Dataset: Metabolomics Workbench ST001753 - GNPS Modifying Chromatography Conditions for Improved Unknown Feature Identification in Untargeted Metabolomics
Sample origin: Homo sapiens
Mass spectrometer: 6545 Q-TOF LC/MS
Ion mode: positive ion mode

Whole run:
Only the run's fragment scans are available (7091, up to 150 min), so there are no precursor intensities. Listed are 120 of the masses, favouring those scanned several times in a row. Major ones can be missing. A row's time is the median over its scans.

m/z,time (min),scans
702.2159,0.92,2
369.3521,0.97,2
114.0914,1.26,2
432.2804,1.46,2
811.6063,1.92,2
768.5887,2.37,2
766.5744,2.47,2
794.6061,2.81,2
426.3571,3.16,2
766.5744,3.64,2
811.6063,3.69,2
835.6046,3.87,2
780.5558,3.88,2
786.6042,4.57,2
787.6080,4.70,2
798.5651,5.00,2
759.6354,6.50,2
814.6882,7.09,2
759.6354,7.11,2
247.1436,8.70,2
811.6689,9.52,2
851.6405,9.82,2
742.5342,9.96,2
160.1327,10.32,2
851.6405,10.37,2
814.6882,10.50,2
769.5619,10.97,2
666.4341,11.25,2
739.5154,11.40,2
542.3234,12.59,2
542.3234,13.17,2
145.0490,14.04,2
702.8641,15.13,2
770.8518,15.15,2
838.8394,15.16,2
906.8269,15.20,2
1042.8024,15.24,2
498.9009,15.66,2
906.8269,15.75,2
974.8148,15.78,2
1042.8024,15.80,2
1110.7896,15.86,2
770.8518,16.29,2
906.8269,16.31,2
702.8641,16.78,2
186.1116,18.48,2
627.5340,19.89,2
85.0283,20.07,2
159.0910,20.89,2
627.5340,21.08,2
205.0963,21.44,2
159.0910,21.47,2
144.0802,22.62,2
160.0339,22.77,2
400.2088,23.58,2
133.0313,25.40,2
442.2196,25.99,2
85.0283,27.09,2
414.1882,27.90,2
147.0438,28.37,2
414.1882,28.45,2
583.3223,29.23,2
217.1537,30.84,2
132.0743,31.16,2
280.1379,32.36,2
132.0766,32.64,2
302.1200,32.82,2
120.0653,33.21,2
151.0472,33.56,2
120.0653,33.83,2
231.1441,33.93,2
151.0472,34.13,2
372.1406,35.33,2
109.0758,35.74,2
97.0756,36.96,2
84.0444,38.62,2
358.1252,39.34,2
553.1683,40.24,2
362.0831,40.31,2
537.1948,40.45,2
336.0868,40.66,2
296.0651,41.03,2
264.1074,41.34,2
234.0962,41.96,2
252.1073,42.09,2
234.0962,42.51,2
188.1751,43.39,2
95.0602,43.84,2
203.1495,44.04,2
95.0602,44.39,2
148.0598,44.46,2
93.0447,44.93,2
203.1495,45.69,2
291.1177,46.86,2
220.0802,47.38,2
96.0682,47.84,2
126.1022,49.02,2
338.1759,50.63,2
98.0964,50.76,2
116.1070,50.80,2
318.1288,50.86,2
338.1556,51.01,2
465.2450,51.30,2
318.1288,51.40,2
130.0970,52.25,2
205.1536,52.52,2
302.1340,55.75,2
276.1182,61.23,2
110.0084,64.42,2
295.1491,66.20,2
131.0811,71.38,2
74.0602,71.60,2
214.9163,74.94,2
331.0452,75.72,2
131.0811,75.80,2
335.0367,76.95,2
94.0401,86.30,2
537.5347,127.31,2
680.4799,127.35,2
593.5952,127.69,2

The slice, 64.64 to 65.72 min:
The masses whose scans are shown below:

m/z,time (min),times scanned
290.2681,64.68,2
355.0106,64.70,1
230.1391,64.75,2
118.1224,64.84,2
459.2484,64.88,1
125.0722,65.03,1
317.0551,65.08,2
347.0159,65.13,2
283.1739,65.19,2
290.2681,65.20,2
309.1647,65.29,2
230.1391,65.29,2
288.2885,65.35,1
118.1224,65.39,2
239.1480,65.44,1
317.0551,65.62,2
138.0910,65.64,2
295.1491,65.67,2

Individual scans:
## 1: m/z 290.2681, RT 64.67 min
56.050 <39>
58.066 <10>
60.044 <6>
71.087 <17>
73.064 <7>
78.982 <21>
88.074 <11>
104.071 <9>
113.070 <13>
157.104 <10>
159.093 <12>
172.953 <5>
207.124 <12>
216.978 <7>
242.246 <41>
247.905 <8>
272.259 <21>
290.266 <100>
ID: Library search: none. Tentative formulas, best first: C16H36NO3+, score 0.71. The first would be C16H35NO3 as [M+H]+. Under C16H36NO3+: fragments: 272.259 C16H34NO2+, 242.246 C15H32NO+, 104.071 C4H10NO2+, 73.064 C4H9O+, 60.044 C2H6NO+, 58.066 C3H8N+, 56.050 C3H6N+. Mass differences fit H2O to 272.259.

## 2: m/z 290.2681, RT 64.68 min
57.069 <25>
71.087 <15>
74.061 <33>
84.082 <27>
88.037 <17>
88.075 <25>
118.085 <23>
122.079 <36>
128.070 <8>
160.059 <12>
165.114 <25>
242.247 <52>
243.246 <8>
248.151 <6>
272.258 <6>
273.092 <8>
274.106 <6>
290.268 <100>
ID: Likely formula C16H35NO3 ([M+H]+, ion C16H36NO3+).

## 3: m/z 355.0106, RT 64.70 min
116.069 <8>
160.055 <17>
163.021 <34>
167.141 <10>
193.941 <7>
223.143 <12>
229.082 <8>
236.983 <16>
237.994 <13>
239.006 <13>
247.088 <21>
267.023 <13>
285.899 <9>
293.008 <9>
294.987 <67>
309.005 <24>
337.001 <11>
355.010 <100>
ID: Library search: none. No formula scored well. Mass differences fit H2O to 337.001, CH2O2 to 309.005.

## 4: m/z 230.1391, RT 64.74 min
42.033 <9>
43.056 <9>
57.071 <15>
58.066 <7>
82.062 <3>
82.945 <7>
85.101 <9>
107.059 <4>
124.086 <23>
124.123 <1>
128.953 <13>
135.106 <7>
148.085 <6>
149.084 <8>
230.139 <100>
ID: Ion formula C12H16N5+; adduct and structure open. This scan alone may not settle the call.
Peak assignments:
m/z 230.139 C12H16N5+ (precursor)
m/z 124.086 C6H10N3+
m/z 107.059 C6H7N2+
m/z 85.101 C6H13+
m/z 58.066 C3H8N+
m/z 57.071 C4H9+
m/z 42.033 C2H4N+

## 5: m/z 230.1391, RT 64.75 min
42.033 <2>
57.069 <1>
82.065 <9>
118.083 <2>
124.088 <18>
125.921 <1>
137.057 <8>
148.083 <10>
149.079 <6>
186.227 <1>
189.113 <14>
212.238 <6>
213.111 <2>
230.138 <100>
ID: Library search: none. No formula scored well. Low-mass fragments fit 82.065 C5H8N+, 42.033 C2H4N+.

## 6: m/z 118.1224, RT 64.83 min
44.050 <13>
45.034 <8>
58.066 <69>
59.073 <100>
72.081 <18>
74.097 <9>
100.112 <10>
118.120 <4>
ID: Likely N,N-Diethylethanolamine, CCN(CC)CCO (C6H15NO, [M+H]+).
Peak assignments:
m/z 100.112 C6H14N+ (H2O lost)
m/z 74.097 C4H12N+ (C2H4O lost)
m/z 72.081 C4H10N+ (C2H6O lost)
m/z 58.066 C3H8N+ (C3H8O lost)
m/z 45.034 C2H5O+ (C4H11N lost)
m/z 44.050 C2H6N+ (C4H10O lost)
Structure candidates for C6H15NO [M+H]+, most likely first:
N,N-Diethylethanolamine, CCN(CC)CCO (80%)
something else (20%)

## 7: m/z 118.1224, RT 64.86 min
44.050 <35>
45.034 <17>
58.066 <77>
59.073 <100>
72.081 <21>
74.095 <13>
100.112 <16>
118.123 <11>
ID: Likely N,N-Diethylethanolamine, CCN(CC)CCO (C6H15NO, [M+H]+). Class: Organonitrogen compounds.
Peak assignments:
m/z 118.123 C6H16NO+ (precursor)
m/z 100.112 C6H14N+ (H2O lost)
m/z 74.095 C4H12N+ (C2H4O lost)
m/z 72.081 C4H10N+ (C2H6O lost)
m/z 58.066 C3H8N+ (C3H8O lost)
m/z 45.034 C2H5O+ (C4H11N lost)
m/z 44.050 C2H6N+ (C4H10O lost)
Structure candidates for C6H15NO [M+H]+, most likely first:
N,N-Diethylethanolamine, CCN(CC)CCO (80%)
something else (20%)

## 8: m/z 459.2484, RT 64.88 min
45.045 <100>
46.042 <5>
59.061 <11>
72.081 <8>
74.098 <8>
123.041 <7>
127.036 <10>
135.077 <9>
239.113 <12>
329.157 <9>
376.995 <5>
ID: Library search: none. No formula scored well. Low-mass fragments fit 74.098 C4H12N+, 72.081 C4H10N+, 59.061 C2H7N2+.

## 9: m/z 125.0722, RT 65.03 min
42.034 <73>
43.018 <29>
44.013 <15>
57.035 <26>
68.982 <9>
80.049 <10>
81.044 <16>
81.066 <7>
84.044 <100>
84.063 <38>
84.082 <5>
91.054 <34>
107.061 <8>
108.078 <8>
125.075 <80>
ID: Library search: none. No formula scored well. Low-mass fragments fit 84.044 C4H6NO+, 80.049 C5H6N+, 43.018 C2H3O+, 42.034 C2H4N+.

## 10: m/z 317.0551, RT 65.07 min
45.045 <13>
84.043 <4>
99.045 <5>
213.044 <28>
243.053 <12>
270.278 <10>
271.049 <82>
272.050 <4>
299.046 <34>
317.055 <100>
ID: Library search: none. Tentative formulas, best first: C10H13N4O6S+, score 0.42. Mass differences fit H2O to 299.046, CH2O2 to 271.049, C2H2O3 to 243.053. Low-mass fragments fit 99.045 C5H7O2+.

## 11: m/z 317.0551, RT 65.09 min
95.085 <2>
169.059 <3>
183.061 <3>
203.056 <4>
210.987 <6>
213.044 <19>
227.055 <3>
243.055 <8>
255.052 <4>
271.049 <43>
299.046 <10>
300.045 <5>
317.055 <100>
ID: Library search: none. Tentative formulas, best first: C10H13N4O6S+, score 0.45. Mass differences fit H2O to 299.046, CH2O2 to 271.049, C2H2O3 to 243.055.

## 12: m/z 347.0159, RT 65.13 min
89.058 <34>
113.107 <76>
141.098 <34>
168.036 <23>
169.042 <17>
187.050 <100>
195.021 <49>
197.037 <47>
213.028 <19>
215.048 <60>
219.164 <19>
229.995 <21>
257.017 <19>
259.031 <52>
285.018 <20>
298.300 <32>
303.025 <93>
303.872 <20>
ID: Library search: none. No formula scored well. Mass differences fit CO2 to 303.025. Low-mass fragments fit 113.107 C6H13N2+.

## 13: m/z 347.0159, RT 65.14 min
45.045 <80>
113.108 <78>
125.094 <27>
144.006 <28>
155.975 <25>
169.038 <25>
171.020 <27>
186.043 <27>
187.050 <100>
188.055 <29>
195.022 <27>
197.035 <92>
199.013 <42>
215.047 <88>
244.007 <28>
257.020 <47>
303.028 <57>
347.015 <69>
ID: Tentatively O=C(O)c1cnn(-c2nc3cc(OC(F)(F)F)c(Cl)cc3[nH]2)c1 (C12H6ClF3N4O3, [M+H]+).
Peak assignments:
m/z 347.015 C12H7ClF3N4O3+ (precursor)
m/z 244.007 C9H5ClF2N3O+
m/z 215.047 C11H7N2O3+
m/z 187.050 C10H7N2O2+
m/z 171.020 C6H4FN2O3+
Structure candidates for C12H6ClF3N4O3 [M+H]+, most likely first:
O=C(O)c1cnn(-c2nc3cc(OC(F)(F)F)c(Cl)cc3[nH]2)c1 (52%)
something else (48%)

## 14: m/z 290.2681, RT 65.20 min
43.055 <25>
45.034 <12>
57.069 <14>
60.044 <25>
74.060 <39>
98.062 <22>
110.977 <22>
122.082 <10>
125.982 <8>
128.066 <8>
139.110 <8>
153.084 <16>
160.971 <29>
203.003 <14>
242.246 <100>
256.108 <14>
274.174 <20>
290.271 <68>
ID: Likely formula C16H35NO3 ([M+H]+, ion C16H36NO3+).
Peak assignments:
m/z 290.271 C16H36NO3+ (precursor)
m/z 242.246 C15H32NO+ (CH4O2 lost)
m/z 122.082 C4H12NO3+
m/z 74.060 C3H8NO+
m/z 60.044 C2H6NO+
m/z 57.069 C4H9+
m/z 45.034 C2H5O+
m/z 43.055 C3H7+

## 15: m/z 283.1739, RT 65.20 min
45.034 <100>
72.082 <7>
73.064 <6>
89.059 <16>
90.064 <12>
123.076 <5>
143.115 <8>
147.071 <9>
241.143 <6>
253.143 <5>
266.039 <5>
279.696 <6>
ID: Likely Hexaethylene glycol, OCCOCCOCCOCCOCCOCCO (C12H26O7, [M+H]+). This scan alone may not settle the call.
Peak assignments:
m/z 89.059 C4H9O2+ (piece *CCOCCO)
m/z 73.064 C4H9O+
m/z 45.034 C2H5O+
Structure candidates for C12H26O7 [M+H]+, most likely first:
Hexaethylene glycol, OCCOCCOCCOCCOCCOCCO (89%)
something else (11%)

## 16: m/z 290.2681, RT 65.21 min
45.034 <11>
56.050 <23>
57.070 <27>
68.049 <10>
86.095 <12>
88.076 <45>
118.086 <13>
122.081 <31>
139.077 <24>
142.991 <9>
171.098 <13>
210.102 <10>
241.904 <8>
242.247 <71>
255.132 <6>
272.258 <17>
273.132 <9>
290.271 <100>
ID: Tentative composition C16H36NO3+.
Peak assignments:
m/z 290.271 C16H36NO3+ (precursor)
m/z 272.258 C16H34NO2+ (H2O lost)
m/z 242.247 C15H32NO+ (CH4O2 lost)
m/z 122.081 C4H12NO3+
m/z 118.086 C5H12NO2+
m/z 88.076 C4H10NO+
m/z 86.095 C5H12N+
m/z 68.049 C4H6N+
m/z 57.070 C4H9+
m/z 56.050 C3H6N+
m/z 45.034 C2H5O+
Structure candidates for C16H35NO3 [M+H]+, most likely first:
N,N-bis(2-hydroxyethyl)dodecan-1-amine oxide, CCCCCCCCCCCC[N+]([O-])(CCO)CCO (32%)
something else (68%)

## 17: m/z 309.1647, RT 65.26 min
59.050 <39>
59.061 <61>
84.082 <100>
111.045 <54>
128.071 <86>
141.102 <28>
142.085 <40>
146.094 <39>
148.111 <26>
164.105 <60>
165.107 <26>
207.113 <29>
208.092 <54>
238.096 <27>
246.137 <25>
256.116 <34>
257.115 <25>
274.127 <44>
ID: Likely formula C12H24N2O7 ([M+H]+, ion C12H25N2O7+). This scan alone may not settle the call.
Peak assignments:
m/z 274.127 C12H20NO6+ (H2O + NH3 lost)
m/z 257.115 C11H17N2O5+
m/z 207.113 C11H15N2O2+
m/z 142.085 C7H12NO2+
m/z 141.102 C7H13N2O+
m/z 128.071 C6H10NO2+
m/z 111.045 C6H7O2+
m/z 84.082 C5H10N+
m/z 59.061 C2H7N2+
m/z 59.050 C3H7O+
Structure candidates for C12H24N2O7 [M+H]+, most likely first:
fructosyl-lysine, NC(CCCCNCC(=O)C(O)C(O)C(O)CO)C(=O)O (33%)
e-Fructoselysine, NC(CCCCNCC1(O)OC(CO)C(O)C1O)C(=O)O (4%)
NC(CCCCNCC1(O)OCC(O)C(O)C1O)C(=O)O (3%)
something else (60%)

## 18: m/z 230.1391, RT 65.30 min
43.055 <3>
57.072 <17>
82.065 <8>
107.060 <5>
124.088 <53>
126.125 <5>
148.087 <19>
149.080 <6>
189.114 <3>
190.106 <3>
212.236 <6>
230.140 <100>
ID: Tentative composition C12H16N5+.
Peak assignments:
m/z 230.140 C12H16N5+ (precursor)
m/z 189.114 C10H13N4+ (C2H3N lost)
m/z 148.087 C8H10N3+ (C4H6N2 lost)
m/z 124.088 C6H10N3+
m/z 107.060 C6H7N2+
m/z 82.065 C5H8N+
m/z 43.055 C3H7+

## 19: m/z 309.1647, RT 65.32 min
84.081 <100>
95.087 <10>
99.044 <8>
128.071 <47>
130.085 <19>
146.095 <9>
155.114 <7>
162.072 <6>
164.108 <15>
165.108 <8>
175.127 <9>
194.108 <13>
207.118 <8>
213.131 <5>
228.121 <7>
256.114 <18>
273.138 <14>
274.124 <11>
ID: Likely formula C12H24N2O7 ([M+H]+, ion C12H25N2O7+). Class: Carboxylic acids and derivatives.
Peak assignments:
m/z 128.071 C6H10NO2+
m/z 99.044 C5H7O2+
m/z 95.087 C7H11+
m/z 84.081 C5H10N+
Structure candidates for C12H24N2O7 [M+H]+, most likely first:
fructosyl-lysine, NC(CCCCNCC(=O)C(O)C(O)C(O)CO)C(=O)O (46%)
e-Fructoselysine, NC(CCCCNCC1(O)OC(CO)C(O)C1O)C(=O)O (5%)
NC(CCCCNCC1(O)OCC(O)C(O)C1O)C(=O)O (5%)
something else (44%)

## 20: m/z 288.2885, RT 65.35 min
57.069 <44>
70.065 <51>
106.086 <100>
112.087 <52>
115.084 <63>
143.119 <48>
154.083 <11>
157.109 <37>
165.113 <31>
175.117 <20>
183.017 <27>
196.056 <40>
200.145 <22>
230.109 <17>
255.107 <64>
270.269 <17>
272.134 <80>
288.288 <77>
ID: Tentative composition C17H38NO2+. Some main peaks are unassigned, so the spectrum may be mixed.

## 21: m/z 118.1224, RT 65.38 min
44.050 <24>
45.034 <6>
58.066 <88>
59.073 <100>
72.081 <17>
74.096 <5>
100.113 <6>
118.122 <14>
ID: Likely N,N-Diethylethanolamine, CCN(CC)CCO (C6H15NO, [M+H]+).
Peak assignments:
m/z 118.122 C6H16NO+ (precursor)
m/z 100.113 C6H14N+ (H2O lost)
m/z 74.096 C4H12N+ (C2H4O lost)
m/z 72.081 C4H10N+ (C2H6O lost)
m/z 58.066 C3H8N+ (C3H8O lost)
m/z 45.034 C2H5O+ (C4H11N lost)
m/z 44.050 C2H6N+ (C4H10O lost)
Structure candidates for C6H15NO [M+H]+, most likely first:
N,N-Diethylethanolamine, CCN(CC)CCO (80%)
something else (20%)

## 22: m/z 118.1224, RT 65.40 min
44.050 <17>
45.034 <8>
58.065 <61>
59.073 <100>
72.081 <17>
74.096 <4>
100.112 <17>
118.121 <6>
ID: Likely N,N-Diethylethanolamine, CCN(CC)CCO (C6H15NO, [M+H]+).
Peak assignments:
m/z 118.121 C6H16NO+ (precursor)
m/z 100.112 C6H14N+ (H2O lost)
m/z 74.096 C4H12N+ (C2H4O lost)
m/z 72.081 C4H10N+ (C2H6O lost)
m/z 58.065 C3H8N+ (C3H8O lost)
m/z 45.034 C2H5O+ (C4H11N lost)
m/z 44.050 C2H6N+ (C4H10O lost)
Structure candidates for C6H15NO [M+H]+, most likely first:
N,N-Diethylethanolamine, CCN(CC)CCO (80%)
something else (20%)

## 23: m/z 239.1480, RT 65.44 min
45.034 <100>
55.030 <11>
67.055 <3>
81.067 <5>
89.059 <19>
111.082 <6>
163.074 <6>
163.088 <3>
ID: Tentatively pentaethylene glycol, OCCOCCOCCOCCOCCO (C10H22O6, [M+H]+). This scan alone may not settle the call.
Peak assignments:
m/z 89.059 C4H9O2+
m/z 45.034 C2H5O+
Structure candidates for C10H22O6 [M+H]+, most likely first:
pentaethylene glycol, OCCOCCOCCOCCOCCO (58%)
something else (42%)

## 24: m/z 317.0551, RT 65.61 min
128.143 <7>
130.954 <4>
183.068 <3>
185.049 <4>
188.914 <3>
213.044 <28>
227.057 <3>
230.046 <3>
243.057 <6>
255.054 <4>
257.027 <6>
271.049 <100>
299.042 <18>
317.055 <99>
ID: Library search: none. No formula scored well. Mass differences fit CH2O2 to 271.049.

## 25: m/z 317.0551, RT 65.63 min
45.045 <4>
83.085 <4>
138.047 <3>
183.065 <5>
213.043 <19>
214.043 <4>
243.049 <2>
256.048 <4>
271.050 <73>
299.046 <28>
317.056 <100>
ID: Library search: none. Tentative formulas, best first: C10H13N4O6S+, score 0.37. Mass differences fit H2O to 299.046, CH2O2 to 271.050. Low-mass fragments fit 83.085 C6H11+.

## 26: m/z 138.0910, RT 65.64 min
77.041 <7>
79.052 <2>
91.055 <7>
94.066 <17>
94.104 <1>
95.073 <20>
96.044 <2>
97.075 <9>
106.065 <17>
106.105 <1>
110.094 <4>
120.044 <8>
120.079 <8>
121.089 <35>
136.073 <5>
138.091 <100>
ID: Likely formula C8H11NO ([M+H]+, ion C8H12NO+). This scan alone may not settle the call.
Peak assignments:
m/z 138.091 C8H12NO+ (precursor)
m/z 121.089 C8H11N+•
m/z 106.065 C7H8N+ (CH4O lost)
m/z 96.044 C5H6NO+ (C3H6 lost)
m/z 94.066 C6H8N+ (C2H4O lost)
m/z 91.055 C7H7+ (CH5NO lost)

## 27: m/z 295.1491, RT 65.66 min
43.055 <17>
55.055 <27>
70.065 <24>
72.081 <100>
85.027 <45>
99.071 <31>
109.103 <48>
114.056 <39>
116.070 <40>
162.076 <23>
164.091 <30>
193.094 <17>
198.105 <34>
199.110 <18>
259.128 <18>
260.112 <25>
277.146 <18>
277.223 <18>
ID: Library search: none. No formula scored well. Mass differences fit H2O + NH3 to 260.112, 2 H2O to 259.128. Low-mass fragments fit 116.070 C5H10NO2+, 72.081 C4H10N+, 70.065 C4H8N+, 55.055 C4H7+, 43.055 C3H7+.

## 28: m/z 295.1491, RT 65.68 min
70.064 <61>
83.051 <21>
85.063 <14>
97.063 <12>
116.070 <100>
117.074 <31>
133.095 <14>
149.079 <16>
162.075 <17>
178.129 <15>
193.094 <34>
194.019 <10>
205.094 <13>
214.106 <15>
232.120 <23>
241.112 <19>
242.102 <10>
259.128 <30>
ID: Tentative composition C11H23N2O7+. The call may need more than this one scan.
Peak assignments:
m/z 259.128 C11H19N2O5+ (2 H2O lost)
m/z 242.102 C11H16NO5+ (2 H2O + NH3 lost)
m/z 214.106 C10H16NO4+
m/z 162.075 C6H12NO4+
m/z 149.079 C6H13O4+
m/z 116.070 C5H10NO2+
m/z 97.063 C6H9O+
m/z 70.064 C4H8N+

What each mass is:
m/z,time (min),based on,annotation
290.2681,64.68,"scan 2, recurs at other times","probably C16H35NO3 [M+H]+ (perhaps background, or a peak's tail)"
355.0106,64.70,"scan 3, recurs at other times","not assigned (perhaps background, or a peak's tail)"
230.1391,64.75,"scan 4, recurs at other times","probably C12H16N5+ (perhaps background, or a peak's tail)"
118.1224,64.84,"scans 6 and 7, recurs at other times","likely N,N-Diethylethanolamine, C6H15NO [M+H]+, usually a lab contaminant (perhaps background, or a peak's tail)"
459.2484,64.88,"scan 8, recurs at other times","not assigned (perhaps background, or a peak's tail)"
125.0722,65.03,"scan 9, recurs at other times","not assigned (perhaps background, or a peak's tail)"
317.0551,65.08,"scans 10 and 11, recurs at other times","not assigned (perhaps background, or a peak's tail)"
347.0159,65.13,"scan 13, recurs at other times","tentatively O=C(O)c1cnn(-c2nc3cc(OC(F)(F)F)c(Cl)cc3[nH]2)c1, C12H6ClF3N4O3 [M+H]+ (perhaps background, or a peak's tail)"
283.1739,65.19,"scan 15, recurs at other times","likely Hexaethylene glycol, C12H26O7 [M+H]+, usually a lab contaminant (perhaps background, or a peak's tail)"
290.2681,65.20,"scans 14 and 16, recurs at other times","probably C16H35NO3 [M+H]+ (perhaps background, or a peak's tail)"
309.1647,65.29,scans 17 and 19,probably C12H24N2O7 [M+H]+
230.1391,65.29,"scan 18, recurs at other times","tentatively C12H16N5+ (perhaps background, or a peak's tail)"
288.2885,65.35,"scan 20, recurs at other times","tentatively C17H38NO2+ (the spectrum may be mixed) (perhaps background, or a peak's tail)"
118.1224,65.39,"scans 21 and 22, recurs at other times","likely N,N-Diethylethanolamine, C6H15NO [M+H]+, usually a lab contaminant (perhaps background, or a peak's tail)"
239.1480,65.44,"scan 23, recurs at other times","tentatively pentaethylene glycol, C10H22O6 [M+H]+, usually a lab contaminant (perhaps background, or a peak's tail)"
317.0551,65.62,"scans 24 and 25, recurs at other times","not assigned (perhaps background, or a peak's tail)"
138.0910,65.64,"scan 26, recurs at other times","probably C8H11NO [M+H]+ (perhaps background, or a peak's tail)"
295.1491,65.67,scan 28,tentatively C11H23N2O7+